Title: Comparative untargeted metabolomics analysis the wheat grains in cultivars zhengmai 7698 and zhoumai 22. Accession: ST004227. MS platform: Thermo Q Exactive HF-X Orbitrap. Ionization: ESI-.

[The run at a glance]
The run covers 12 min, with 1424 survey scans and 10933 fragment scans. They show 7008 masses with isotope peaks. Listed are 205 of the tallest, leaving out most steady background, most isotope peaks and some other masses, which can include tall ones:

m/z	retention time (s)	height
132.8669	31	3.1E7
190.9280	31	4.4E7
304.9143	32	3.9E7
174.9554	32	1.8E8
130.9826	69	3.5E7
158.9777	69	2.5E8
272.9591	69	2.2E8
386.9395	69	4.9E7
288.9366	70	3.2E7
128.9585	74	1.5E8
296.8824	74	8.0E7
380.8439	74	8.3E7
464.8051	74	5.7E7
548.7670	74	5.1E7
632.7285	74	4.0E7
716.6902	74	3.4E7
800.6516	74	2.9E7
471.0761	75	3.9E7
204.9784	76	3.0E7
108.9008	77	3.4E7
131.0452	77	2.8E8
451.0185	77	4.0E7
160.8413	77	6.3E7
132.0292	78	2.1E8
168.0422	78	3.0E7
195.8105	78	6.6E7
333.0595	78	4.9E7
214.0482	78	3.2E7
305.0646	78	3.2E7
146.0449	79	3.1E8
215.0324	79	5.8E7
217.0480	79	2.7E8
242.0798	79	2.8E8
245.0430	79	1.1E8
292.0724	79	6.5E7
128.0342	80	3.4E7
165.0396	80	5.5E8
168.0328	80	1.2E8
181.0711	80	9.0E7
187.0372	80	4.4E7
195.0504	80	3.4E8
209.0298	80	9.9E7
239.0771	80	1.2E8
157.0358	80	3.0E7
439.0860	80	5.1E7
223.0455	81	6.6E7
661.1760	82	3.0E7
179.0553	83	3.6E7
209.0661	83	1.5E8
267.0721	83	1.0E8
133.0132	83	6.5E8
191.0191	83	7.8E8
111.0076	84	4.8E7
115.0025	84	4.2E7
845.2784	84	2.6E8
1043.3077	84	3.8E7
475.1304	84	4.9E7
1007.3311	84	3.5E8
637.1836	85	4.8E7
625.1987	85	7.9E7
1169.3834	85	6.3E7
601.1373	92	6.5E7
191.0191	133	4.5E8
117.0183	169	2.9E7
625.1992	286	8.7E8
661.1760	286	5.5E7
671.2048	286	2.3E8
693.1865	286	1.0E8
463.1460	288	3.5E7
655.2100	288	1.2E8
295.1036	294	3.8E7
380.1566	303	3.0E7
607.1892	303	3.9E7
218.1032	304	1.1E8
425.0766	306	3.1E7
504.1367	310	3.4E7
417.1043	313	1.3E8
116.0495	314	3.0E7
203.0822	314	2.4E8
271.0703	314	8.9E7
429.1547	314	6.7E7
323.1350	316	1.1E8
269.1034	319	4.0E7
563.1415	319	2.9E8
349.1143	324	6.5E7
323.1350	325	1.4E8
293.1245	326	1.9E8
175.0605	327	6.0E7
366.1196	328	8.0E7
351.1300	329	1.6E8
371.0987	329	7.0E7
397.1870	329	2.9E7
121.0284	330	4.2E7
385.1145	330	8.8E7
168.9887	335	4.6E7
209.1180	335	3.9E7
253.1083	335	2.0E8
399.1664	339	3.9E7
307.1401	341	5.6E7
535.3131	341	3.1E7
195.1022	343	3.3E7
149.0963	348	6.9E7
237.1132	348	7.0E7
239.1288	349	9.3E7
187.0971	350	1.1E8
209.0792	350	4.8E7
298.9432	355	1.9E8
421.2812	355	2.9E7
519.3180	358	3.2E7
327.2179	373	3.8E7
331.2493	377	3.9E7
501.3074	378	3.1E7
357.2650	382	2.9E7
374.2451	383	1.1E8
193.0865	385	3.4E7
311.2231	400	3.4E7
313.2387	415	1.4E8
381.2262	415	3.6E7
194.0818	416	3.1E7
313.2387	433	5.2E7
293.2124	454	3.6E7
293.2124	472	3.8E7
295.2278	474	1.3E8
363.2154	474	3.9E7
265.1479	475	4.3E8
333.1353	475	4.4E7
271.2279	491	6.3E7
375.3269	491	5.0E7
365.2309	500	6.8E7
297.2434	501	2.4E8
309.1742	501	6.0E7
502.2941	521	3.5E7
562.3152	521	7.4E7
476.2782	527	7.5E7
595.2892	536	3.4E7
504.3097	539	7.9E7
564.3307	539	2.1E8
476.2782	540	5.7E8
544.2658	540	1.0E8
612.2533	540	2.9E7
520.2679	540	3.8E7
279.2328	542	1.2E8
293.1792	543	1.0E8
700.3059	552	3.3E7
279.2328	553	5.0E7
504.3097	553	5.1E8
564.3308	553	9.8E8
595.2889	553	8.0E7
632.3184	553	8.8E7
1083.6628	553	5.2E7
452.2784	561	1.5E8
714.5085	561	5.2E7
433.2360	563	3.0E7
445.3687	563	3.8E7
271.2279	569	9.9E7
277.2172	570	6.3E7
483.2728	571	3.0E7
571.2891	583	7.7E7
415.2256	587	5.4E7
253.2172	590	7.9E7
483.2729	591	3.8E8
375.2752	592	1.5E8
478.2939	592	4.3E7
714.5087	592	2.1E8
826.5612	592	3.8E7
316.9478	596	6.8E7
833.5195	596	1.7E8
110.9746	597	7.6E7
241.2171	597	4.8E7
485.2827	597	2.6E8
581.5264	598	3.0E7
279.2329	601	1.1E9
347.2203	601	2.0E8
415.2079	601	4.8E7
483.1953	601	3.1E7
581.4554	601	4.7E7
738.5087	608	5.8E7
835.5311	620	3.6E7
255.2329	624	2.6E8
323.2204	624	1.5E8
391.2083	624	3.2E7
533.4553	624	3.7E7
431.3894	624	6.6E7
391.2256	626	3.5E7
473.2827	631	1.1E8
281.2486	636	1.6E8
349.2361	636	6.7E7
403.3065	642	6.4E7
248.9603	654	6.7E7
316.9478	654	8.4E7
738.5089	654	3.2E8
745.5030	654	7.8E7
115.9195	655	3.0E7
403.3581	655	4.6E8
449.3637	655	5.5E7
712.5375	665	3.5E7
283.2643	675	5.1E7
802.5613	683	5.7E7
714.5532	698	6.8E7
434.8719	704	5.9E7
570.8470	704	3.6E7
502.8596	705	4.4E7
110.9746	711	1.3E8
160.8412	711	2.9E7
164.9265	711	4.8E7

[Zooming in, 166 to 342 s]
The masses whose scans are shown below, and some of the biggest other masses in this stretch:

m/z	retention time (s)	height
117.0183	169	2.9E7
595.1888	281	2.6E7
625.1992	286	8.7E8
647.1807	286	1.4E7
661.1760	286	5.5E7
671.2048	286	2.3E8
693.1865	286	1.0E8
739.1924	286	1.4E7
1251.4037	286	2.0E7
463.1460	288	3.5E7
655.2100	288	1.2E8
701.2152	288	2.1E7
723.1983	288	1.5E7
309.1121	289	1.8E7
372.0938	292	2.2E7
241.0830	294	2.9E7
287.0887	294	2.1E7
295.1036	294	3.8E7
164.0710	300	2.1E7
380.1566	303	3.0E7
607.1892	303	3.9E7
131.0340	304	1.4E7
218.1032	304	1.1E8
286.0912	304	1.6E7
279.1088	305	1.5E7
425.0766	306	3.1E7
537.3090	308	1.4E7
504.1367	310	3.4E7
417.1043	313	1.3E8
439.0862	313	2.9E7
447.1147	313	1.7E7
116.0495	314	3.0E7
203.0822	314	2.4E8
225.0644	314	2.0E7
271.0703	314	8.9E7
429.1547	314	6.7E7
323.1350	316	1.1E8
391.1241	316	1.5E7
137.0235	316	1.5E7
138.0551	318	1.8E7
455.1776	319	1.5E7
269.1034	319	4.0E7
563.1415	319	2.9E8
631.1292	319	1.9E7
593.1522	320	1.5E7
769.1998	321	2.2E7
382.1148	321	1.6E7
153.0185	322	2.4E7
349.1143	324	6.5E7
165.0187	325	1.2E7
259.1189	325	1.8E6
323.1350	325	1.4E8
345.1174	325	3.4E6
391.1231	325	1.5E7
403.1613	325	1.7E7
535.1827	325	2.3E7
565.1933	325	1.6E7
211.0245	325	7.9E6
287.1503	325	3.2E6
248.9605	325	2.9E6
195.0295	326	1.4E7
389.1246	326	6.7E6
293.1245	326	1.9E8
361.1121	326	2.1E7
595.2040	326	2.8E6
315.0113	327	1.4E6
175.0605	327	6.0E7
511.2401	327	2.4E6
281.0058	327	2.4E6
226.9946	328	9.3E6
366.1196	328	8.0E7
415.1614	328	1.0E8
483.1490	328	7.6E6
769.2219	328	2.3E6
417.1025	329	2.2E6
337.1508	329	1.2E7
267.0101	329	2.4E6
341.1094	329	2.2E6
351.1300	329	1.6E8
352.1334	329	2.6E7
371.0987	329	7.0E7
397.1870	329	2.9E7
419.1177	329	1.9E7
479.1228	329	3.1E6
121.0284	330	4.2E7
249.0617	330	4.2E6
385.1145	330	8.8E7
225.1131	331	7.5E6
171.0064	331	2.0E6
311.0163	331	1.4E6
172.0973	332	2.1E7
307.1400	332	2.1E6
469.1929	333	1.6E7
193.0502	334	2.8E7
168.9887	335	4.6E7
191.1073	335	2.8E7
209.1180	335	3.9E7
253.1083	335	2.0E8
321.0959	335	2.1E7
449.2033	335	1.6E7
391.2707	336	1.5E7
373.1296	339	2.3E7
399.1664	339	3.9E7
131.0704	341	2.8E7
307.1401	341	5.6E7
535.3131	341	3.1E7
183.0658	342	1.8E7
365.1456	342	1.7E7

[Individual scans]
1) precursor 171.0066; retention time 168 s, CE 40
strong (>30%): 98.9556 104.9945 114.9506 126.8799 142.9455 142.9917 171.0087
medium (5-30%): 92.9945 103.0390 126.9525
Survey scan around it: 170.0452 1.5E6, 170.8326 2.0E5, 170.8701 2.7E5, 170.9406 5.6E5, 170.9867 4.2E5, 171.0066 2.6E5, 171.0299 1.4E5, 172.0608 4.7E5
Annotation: Tentative composition C3H8O6P-. This spectrum alone may not be enough to confirm it. Much of the strong signal is not assigned to this ion. The spectrum may be mixed.

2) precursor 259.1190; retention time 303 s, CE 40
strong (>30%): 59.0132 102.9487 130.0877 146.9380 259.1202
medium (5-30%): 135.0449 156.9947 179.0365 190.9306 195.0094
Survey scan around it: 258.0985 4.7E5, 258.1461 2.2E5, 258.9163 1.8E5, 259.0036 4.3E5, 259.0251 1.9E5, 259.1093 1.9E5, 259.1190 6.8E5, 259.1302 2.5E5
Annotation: Unknown. The spectrum may be mixed.

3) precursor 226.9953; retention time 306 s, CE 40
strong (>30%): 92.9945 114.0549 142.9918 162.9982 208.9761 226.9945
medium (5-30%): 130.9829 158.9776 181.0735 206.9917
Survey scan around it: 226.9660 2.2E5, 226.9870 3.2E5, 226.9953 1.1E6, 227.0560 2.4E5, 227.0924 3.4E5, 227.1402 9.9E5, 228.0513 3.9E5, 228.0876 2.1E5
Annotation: Ion formula C5H2F7O2-; adduct and structure open. (p = 0.97).
Assigned peaks: 226.9945 = C5H2F7O2- (precursor); 162.9982 = C4HF6- loss of CHFO2; 142.9918 = C4F5- loss of CH2F2O2; 92.9945 = C3F3-

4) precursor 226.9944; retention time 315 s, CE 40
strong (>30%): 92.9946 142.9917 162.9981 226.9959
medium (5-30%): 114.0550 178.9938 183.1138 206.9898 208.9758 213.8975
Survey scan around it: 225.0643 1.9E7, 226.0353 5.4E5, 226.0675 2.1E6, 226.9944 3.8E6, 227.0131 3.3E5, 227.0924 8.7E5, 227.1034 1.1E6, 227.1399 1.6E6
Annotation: Ion formula C5H2F7O2-; adduct and structure open. (p = 0.97).
Assigned peaks: 226.9959 = C5H2F7O2- (precursor); 162.9981 = C4HF6- loss of CHFO2; 142.9917 = C4F5- loss of CH2F2O2; 92.9946 = C3F3-

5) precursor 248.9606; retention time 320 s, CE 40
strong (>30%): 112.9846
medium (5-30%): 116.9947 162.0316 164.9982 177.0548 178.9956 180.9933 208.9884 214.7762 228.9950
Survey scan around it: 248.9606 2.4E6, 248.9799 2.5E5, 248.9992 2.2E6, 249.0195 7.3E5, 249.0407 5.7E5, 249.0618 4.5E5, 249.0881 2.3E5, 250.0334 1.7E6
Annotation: Not annotated. The spectrum may be mixed.

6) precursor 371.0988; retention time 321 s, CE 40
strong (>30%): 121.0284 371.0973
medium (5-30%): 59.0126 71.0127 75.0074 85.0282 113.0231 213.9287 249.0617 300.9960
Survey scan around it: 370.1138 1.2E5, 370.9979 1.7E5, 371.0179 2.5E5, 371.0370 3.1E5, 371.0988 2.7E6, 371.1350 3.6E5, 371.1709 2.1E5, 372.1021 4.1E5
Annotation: Ion formula C16H19O10-; adduct and structure open. Another ion of the same compound would help confirm this. (p = 0.97).
Assigned peaks: 371.0973 = C16H19O10- (precursor); 121.0284 = C7H5O2-; 113.0231 = C5H5O3-; 85.0282 = C4H5O2-; 75.0074 = C2H3O3-; 71.0127 = C3H3O2-; 59.0126 = C2H3O2-

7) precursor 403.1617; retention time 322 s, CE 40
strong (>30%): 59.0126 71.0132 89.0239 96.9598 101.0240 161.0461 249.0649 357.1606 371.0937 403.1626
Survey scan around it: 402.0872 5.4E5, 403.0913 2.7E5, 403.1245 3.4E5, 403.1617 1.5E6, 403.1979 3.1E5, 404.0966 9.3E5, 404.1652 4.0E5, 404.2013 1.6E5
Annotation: Unknown.

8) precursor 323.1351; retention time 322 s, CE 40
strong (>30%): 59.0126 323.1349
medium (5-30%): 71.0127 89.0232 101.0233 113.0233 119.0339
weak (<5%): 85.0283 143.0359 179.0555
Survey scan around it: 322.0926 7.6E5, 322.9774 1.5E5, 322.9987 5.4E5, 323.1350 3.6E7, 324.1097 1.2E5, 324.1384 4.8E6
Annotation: Formula candidates: C14H19N4O5- 0.11.

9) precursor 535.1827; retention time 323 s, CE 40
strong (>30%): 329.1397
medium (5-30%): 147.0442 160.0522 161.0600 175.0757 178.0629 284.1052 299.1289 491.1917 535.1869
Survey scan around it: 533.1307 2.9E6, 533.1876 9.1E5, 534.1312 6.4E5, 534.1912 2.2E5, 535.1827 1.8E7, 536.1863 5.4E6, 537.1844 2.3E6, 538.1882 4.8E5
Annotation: Tentative composition C26H31O12-. Another ion of the same compound would help confirm this.

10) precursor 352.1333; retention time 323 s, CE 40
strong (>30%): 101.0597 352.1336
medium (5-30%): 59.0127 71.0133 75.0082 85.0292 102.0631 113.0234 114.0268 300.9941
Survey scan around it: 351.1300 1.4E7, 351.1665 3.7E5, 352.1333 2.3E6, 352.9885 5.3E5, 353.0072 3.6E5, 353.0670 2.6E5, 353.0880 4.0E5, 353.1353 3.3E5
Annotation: C14H23O10-; most likely C14H24O10 as [M-H]-. No structure assigned. What was isolated is the M+1 isotope of that ion. (p = 0.92)

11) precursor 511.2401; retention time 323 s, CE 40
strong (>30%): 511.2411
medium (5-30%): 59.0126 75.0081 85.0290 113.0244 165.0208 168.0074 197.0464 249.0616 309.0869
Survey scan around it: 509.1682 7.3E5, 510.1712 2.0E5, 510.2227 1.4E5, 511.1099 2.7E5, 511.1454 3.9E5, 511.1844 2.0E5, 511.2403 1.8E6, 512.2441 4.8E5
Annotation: Not annotated.

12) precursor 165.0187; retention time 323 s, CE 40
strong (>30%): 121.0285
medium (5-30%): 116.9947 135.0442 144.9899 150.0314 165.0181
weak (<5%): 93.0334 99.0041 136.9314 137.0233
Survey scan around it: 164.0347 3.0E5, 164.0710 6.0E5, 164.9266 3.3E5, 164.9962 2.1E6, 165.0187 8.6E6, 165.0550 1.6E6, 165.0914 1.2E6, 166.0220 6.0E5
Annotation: C8H5O4-; most likely C8H6O4 as [M-H]-. No structure assigned. (p = 0.88).
Structure candidates for C8H6O4 [M-H]-, most likely first: 27% Terephthalic acid, O=C(O)c1ccc(C(=O)O)cc1; 73% not listed
Assigned peaks: 165.0181 = C8H5O4- (precursor); 137.0233 = C7H5O3- loss of CO; 121.0285 = C7H5O2- loss of CO2

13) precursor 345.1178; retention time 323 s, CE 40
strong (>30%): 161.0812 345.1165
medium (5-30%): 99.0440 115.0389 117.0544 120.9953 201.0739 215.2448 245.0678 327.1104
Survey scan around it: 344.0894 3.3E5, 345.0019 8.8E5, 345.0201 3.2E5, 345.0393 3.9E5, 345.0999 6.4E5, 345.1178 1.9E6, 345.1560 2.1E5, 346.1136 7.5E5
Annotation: Tentative composition C13H22NaO9-. Another ion of the same compound would help confirm this. (p = 0.89) The spectrum may be mixed.
Assigned peaks: 345.1165 = C13H22NaO9- (precursor); 201.0739 = C7H14NaO5-; 161.0812 = C7H13O4-; 117.0544 = C5H9O3-; 115.0389 = C5H7O3-; 99.0440 = C5H7O2-

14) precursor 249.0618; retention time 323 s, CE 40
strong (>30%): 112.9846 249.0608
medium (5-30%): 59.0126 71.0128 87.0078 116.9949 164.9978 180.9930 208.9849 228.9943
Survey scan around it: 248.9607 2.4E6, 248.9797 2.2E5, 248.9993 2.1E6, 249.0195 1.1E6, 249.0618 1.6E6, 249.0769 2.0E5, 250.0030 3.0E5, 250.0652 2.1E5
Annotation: Tentative composition C9H13O8-. This scan alone may not settle the call. Much of the strong signal is not assigned to this ion. The spectrum may be mixed.

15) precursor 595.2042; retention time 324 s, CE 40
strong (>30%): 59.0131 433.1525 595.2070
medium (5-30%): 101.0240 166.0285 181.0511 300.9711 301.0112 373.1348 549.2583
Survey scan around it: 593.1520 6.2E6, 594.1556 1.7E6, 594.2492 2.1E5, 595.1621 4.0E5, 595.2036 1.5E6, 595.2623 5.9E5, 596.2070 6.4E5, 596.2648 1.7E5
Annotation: Unassigned.

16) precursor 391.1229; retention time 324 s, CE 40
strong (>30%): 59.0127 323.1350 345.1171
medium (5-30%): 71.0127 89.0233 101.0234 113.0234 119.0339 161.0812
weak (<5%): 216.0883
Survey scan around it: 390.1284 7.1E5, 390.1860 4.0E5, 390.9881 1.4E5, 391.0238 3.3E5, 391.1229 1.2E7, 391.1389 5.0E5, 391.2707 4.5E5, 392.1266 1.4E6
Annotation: Ion formula C14H24NaO11-; adduct and structure open. Another ion of the same compound would help confirm this.

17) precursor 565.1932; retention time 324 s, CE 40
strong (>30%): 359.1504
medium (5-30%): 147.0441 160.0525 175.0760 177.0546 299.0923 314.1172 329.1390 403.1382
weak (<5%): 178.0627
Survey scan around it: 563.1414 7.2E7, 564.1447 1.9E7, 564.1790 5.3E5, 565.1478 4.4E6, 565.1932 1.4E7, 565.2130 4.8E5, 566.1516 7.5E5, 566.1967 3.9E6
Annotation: Tentative composition C27H33O13-. Another ion of the same compound would help confirm this.

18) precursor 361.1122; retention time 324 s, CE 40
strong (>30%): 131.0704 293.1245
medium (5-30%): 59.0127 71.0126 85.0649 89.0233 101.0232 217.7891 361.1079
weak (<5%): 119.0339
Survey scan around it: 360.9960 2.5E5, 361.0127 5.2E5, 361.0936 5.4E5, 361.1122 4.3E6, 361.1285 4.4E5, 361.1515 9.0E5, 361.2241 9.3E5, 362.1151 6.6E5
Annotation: Ion formula C13H22NaO10-; adduct and structure open. Another ion of the same compound would help confirm this.

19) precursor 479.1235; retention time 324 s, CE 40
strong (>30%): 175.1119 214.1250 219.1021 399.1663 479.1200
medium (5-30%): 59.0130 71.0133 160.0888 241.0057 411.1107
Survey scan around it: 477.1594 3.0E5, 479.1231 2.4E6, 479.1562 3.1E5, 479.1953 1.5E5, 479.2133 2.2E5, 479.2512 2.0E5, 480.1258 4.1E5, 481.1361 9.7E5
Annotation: C19H27O12S-; most likely C19H28O12S as [M-H]-. No structure assigned. (p = 0.82).
Assigned peaks: 479.1200 = C19H27O12S- (precursor); 219.1021 = C13H15O3-; 175.1119 = C12H15O-; 160.0888 = C11H12O-•; 71.0133 = C3H3O2-; 59.0130 = C2H3O2-

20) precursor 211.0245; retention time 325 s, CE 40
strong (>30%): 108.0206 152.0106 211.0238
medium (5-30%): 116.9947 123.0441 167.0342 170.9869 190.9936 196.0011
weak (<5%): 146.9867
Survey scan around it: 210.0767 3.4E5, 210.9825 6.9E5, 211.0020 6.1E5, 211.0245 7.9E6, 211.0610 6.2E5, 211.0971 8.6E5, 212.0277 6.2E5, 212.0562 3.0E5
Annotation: Appears at about the same time as scan 12, and together they fit one molecule, C8H6O4, as [M-H]- there and [M+HCOO]- here. That would make the ion C9H7O6-.
Assigned peaks: 211.0238 = C9H7O6- (precursor); 167.0342 = C8H7O4- loss of CO2; 152.0106 = C7H4O4-•; 123.0441 = C7H7O2- loss of C2O4; 108.0206 = C6H4O2-•

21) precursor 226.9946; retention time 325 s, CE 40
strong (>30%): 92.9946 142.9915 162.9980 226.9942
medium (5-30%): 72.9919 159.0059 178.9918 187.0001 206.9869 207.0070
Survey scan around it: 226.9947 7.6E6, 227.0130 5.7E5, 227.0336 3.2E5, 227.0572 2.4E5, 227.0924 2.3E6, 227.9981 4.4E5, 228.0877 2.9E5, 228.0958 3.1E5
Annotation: Ion formula C5H2F7O2-; adduct and structure open. (p = 0.97).
Assigned peaks: 226.9942 = C5H2F7O2- (precursor); 206.9869 = C5HF6O2- loss of HF; 178.9918 = C4HF6O- loss of CHFO; 162.9980 = C4HF6- loss of CHFO2; 142.9915 = C4F5- loss of CH2F2O2; 92.9946 = C3F3-

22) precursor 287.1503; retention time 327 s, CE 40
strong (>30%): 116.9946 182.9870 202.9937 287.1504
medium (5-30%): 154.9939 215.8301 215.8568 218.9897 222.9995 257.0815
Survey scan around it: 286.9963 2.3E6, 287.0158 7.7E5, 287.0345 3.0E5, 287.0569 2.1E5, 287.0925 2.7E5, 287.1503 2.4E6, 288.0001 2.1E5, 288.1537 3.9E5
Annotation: Not annotated. The spectrum may be mixed.

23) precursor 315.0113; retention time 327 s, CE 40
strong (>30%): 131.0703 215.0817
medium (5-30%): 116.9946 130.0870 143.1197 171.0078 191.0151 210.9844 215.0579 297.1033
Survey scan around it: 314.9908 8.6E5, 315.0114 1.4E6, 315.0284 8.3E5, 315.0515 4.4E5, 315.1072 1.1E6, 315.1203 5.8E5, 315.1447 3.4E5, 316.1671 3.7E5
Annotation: Tentative composition C8H6F7O5-. Another ion of the same compound would help confirm this. The spectrum may be mixed.

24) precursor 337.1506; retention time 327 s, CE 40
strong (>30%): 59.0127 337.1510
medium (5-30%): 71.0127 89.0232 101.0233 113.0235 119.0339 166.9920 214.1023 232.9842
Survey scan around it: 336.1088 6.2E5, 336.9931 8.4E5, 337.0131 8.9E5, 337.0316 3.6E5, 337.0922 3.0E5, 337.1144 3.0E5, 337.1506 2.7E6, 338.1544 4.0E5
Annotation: Unassigned. The spectrum may be mixed.

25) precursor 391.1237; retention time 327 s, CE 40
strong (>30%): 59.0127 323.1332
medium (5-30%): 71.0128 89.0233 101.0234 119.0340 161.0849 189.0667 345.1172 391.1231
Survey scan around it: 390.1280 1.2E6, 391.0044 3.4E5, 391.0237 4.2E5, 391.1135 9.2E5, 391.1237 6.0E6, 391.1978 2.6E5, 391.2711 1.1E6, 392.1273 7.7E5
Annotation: Ion formula C14H24NaO11-; adduct and structure open. Another ion of the same compound would help confirm this. (p = 0.93).
Assigned peaks: 391.1231 = C14H24NaO11- (precursor); 323.1332 = C13H23O9- loss of CHNaO2; 119.0340 = C4H7O4-; 101.0234 = C4H5O3-; 89.0233 = C3H5O3-; 71.0128 = C3H3O2-; 59.0127 = C2H3O2-

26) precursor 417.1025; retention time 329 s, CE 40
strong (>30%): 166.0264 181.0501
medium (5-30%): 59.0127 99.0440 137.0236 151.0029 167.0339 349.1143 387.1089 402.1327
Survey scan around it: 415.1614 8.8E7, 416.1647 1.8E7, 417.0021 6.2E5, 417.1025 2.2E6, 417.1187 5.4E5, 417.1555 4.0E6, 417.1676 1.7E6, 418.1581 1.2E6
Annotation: Ion formula C17H21O12-; adduct and structure open. This scan alone may not settle the call. (p = 0.98) The spectrum may be mixed.
Assigned peaks: 181.0501 = C9H9O4-; 167.0339 = C8H7O4-; 166.0264 = C8H6O4-•; 137.0236 = C7H5O3-; 99.0440 = C5H7O2-; 59.0127 = C2H3O2-

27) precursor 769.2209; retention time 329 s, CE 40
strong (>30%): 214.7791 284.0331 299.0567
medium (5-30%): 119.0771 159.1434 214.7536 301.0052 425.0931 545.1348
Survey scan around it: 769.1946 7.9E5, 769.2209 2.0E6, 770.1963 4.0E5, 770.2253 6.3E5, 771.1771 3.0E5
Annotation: Tentative composition C34H41O20-.

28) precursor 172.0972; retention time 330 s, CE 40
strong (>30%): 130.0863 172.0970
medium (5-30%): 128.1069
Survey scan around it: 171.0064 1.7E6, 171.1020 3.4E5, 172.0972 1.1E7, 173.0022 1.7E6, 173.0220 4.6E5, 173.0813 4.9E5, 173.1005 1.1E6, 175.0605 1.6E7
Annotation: C8H14NO3-; most likely C8H15NO3 as [M-H]-. No structure assigned. (p = 1.00). Likely class: Carboxylic acids and derivatives.
Structure candidates for C8H15NO3 [M-H]-, most likely first: 31% N-acetyl-l-leucine, CC(=O)NC(CC(C)C)C(=O)O; 7% N-Acetyl-allo-isoleucine, CCC(C)C(NC(C)=O)C(=O)O; 4% N-acetyl-d-norleucine, CCCCC(NC(C)=O)C(=O)O; 58% not listed
Assigned peaks: 172.0970 = C8H14NO3- (precursor); 130.0863 = C6H12NO2- loss of C2H2O; 128.1069 = C7H14NO- loss of CO2

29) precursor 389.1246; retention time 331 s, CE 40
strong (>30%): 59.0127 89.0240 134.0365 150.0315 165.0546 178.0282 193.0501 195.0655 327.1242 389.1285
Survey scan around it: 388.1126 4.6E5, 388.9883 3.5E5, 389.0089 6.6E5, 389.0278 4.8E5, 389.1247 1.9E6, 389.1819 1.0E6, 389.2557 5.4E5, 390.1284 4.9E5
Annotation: Ion formula C20H21O8-; adduct and structure open. (p = 0.99).
Assigned peaks: 195.0655 = C10H11O4-; 193.0501 = C10H9O4-; 165.0546 = C9H9O3-; 150.0315 = C8H6O3-•; 134.0365 = C8H6O2-•; 89.0240 = C3H5O3-; 59.0127 = C2H3O2-

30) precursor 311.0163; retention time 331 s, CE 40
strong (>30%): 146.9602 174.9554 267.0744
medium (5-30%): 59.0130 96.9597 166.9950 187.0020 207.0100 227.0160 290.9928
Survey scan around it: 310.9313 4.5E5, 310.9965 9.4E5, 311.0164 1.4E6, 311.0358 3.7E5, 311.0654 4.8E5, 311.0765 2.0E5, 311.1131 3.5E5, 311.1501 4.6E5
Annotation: No confident match or formula. The spectrum may be mixed.

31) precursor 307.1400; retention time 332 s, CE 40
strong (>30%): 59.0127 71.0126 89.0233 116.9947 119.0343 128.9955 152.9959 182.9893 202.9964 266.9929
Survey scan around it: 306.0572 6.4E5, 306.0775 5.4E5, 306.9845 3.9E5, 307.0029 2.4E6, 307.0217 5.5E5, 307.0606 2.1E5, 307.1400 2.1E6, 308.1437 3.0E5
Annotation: Ion formula C13H23O8-; adduct and structure open. Much of the strong signal is not assigned to this ion. The spectrum may be mixed.

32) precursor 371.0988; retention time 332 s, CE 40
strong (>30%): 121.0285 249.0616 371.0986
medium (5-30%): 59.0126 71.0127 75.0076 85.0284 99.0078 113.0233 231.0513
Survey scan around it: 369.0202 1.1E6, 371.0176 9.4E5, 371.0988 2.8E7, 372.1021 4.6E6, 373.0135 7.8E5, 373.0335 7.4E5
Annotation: [M-H]- of 6-(3-benzoyloxy-2-hydroxypropoxy)-3,4,5-trihydroxyoxane-2-carboxylic acid (C16H20O10); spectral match. O=C(OCC(O)COC1OC(C(=O)O)C(O)C(O)C1O)c1ccccc1 Isomers are not excluded.
Assigned peaks: 371.0986 = C16H19O10- (precursor); 121.0285 = C7H5O2-; 113.0233 = C5H5O3-; 99.0078 = C4H3O3-; 85.0284 = C4H5O2-; 75.0076 = C2H3O3-; 71.0127 = C3H3O2-; 59.0126 = C2H3O2-

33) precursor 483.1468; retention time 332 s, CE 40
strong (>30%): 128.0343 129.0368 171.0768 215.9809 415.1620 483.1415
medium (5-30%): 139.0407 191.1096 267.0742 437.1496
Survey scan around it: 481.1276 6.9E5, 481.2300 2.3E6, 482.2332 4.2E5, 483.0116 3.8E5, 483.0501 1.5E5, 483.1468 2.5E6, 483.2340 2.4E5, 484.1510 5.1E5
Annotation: No annotation.

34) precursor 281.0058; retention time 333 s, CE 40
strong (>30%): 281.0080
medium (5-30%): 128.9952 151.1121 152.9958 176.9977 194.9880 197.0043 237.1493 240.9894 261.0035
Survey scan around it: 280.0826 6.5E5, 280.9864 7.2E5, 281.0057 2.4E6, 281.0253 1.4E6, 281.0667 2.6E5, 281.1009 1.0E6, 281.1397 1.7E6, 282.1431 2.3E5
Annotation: Unassigned. The spectrum may be mixed.

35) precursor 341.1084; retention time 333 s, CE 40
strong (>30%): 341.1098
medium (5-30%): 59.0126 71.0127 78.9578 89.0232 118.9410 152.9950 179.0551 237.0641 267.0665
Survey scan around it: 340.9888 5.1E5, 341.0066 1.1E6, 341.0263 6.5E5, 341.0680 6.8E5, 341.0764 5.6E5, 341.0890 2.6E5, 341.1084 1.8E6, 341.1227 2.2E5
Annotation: Mass differences fit C6H10O5 to 179.0551. The spectrum may be mixed.

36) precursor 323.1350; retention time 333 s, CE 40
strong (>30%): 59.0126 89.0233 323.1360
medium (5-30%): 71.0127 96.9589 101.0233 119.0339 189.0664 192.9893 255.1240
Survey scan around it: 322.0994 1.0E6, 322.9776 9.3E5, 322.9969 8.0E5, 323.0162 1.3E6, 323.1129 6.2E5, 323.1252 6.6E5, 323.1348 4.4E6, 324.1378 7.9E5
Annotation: No confident match or formula. The spectrum may be mixed.

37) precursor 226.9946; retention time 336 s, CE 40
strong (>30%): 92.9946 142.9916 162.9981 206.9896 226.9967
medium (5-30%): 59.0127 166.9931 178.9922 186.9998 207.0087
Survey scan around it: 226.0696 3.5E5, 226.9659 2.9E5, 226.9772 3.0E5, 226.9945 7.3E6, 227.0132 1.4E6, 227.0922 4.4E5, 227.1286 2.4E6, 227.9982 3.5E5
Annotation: Ion formula C5H2F7O2-; adduct and structure open. (p = 0.97).
Assigned peaks: 178.9922 = C4HF6O- loss of CHFO; 166.9931 = C3HF6O- loss of C2HFO; 162.9981 = C4HF6- loss of CHFO2; 142.9916 = C4F5- loss of CH2F2O2; 92.9946 = C3F3-

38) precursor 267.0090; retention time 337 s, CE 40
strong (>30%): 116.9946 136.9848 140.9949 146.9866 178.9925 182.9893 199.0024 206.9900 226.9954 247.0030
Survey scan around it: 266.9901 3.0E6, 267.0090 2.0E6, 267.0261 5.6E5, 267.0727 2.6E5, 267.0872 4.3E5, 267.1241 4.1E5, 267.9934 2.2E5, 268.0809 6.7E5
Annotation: Not annotated. The spectrum may be mixed.

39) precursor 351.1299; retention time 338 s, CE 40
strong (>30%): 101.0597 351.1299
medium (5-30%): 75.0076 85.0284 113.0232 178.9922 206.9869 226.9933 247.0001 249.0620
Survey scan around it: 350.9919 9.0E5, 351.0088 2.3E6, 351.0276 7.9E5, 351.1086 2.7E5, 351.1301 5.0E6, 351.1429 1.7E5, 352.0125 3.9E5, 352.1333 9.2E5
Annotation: Unassigned.

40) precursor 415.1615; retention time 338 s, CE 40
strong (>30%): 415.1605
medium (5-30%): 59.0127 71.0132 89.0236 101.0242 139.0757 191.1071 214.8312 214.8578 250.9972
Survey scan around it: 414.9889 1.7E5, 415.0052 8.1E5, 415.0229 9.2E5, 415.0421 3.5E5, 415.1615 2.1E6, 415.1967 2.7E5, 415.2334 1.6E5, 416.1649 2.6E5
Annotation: Tentative composition C19H27O10-. The spectrum may be mixed.

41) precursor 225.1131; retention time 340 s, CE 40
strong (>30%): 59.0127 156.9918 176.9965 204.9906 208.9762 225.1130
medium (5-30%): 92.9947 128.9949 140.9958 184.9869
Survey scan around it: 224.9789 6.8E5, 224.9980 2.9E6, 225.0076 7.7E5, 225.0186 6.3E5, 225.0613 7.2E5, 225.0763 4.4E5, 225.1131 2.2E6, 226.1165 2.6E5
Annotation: Tentative composition C12H17O4-. Much of the strong signal is not assigned to this ion. The spectrum may be mixed.

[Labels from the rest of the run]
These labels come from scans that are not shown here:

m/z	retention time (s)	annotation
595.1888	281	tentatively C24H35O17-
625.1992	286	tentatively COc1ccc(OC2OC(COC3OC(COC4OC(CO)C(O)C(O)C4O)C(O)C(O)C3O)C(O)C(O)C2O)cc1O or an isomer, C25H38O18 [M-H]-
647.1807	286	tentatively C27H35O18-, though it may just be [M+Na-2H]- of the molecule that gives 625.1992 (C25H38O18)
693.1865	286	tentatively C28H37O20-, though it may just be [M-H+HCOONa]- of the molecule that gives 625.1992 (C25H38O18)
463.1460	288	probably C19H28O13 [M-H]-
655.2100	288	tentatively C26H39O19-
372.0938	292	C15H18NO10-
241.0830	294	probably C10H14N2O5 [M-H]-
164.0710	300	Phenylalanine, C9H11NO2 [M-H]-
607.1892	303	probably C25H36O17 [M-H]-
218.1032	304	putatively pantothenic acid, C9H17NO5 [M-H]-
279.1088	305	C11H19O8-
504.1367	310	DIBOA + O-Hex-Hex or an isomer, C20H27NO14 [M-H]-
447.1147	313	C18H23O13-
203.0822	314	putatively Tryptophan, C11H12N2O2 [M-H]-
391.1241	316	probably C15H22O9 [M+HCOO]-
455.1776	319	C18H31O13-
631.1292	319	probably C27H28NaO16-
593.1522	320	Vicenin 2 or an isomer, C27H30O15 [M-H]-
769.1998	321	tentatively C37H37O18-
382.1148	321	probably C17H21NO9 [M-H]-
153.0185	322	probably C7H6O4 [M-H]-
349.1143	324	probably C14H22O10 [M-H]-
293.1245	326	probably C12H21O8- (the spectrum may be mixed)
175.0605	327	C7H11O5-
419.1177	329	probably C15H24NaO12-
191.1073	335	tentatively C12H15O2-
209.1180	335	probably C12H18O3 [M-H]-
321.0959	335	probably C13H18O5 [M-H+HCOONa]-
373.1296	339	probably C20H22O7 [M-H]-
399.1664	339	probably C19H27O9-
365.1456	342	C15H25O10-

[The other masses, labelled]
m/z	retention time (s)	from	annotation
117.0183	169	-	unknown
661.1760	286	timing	probably [M+Cl]- of the molecule that gives 625.1992 (C25H38O18)
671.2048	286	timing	probably [M+HCOO]- of the molecule that gives 625.1992 (C25H38O18)
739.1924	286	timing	probably [M+CF3COO]- of the molecule that gives 625.1992 (C25H38O18)
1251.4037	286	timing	probably [2M-H]- of the molecule that gives 625.1992 (C25H38O18)
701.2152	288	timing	probably [M+HCOO]- of the molecule that gives 655.2100 (tentatively C26H40O19)
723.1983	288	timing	probably [M-H+HCOONa]- of the molecule that gives 655.2100 (tentatively C26H40O19)
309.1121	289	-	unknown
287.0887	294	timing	probably [M+HCOO]- of the molecule that gives 241.0830 (C10H14N2O5)
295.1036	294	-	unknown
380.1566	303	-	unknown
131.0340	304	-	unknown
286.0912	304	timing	probably [M-H+HCOONa]- of the molecule that gives 218.1032 (putatively pantothenic acid)
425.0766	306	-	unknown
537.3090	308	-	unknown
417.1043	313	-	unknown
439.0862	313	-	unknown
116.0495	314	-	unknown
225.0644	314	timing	probably [M+Na-2H]- of the molecule that gives 203.0822 (putatively Tryptophan)
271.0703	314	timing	probably [M-H+HCOONa]- of the molecule that gives 203.0822 (putatively Tryptophan)
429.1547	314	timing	probably [2M+Na-2H]- of the molecule that gives 203.0822 (putatively Tryptophan)
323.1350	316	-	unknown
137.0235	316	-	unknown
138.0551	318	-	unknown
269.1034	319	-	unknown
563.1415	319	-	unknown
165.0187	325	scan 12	probably C8H6O4 [M-H]-
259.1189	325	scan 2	unknown
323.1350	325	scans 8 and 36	unknown
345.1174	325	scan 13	tentatively C13H22NaO9- (the spectrum may be mixed)
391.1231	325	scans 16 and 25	probably C14H24NaO11-
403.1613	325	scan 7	unknown
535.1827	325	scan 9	tentatively C26H31O12-
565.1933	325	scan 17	tentatively C27H33O13-
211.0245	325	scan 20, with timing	probably [M+HCOO]- of the molecule that gives 165.0187 (C8H6O4)
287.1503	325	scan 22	unknown
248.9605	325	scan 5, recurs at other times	unknown (perhaps background, or a peak's tail)
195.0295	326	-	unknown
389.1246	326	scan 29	C20H21O8-
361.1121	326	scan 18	probably C13H22NaO10-
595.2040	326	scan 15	unknown
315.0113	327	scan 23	tentatively C8H6F7O5- (the spectrum may be mixed)
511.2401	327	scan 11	unknown
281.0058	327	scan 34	unknown
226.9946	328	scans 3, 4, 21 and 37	C5H2F7O2-
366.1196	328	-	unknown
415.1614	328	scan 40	tentatively C19H27O10- (the spectrum may be mixed)
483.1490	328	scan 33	unknown
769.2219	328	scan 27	tentatively C34H41O20-
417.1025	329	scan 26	probably C17H21O12- (the spectrum may be mixed)
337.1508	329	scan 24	unknown
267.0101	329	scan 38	unknown
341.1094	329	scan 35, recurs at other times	unknown (perhaps background, or a peak's tail)
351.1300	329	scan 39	unknown
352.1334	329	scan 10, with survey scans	probably an isotope peak of 351.1300
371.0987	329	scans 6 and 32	putatively 6-(3-benzoyloxy-2-hydroxypropoxy)-3,4,5-trihydroxyoxane-2-carboxylic acid or an isomer, C16H20O10 [M-H]-
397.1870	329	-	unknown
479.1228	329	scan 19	probably C19H28O12S [M-H]-
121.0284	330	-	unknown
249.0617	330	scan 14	tentatively C9H13O8- (the spectrum may be mixed)
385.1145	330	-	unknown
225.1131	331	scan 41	tentatively C12H17O4- (the spectrum may be mixed)
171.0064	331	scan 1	tentatively C3H8O6P- (the spectrum may be mixed)
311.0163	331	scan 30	unknown
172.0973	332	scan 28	probably C8H15NO3 [M-H]-
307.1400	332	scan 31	probably C13H23O8- (the spectrum may be mixed)
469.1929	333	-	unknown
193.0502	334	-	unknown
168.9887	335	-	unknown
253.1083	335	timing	probably [M-H]- of the molecule that gives 321.0959 (C13H18O5)
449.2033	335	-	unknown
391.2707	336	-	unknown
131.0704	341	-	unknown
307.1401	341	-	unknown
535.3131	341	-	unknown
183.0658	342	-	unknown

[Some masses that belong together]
- At 286 s, 5 masses probably come from one molecule, tentatively COc1ccc(OC2OC(COC3OC(COC4OC(CO)C(O)C(O)C4O)C(O)C(O)C3O)C(O)C(O)C2O)cc1O or an isomer (C25H38O18): 625.1992 [M-H]-, 671.2048 [M+HCOO]-, 661.1760 [M+Cl]-, 739.1924 [M+CF3COO]- and 1251.4037 [2M-H]-.
- At 288 s, 3 masses probably come from one molecule, C26H40O19: 655.2100 [M-H]-, 701.2152 [M+HCOO]- and 723.1983 [M-H+HCOONa]-.
- At 294 s, 2 masses probably come from one molecule, C10H14N2O5: 241.0830 [M-H]- and 287.0887 [M+HCOO]-.
- At 304 s, 2 masses probably come from one molecule, putatively pantothenic acid (C9H17NO5): 218.1032 [M-H]- and 286.0912 [M-H+HCOONa]-.
- At 314 s, 4 masses probably come from one molecule, putatively Tryptophan (C11H12N2O2): 203.0822 [M-H]-, 225.0644 [M+Na-2H]-, 271.0703 [M-H+HCOONa]- and 429.1547 [2M+Na-2H]-.
- At 325 s, 2 masses probably come from one molecule, C8H6O4: 165.0187 [M-H]- and 211.0245 [M+HCOO]-.
- At 335 s, 2 masses probably come from one molecule, C13H18O5: 321.0959 [M-H+HCOONa]- and 253.1083 [M-H]-.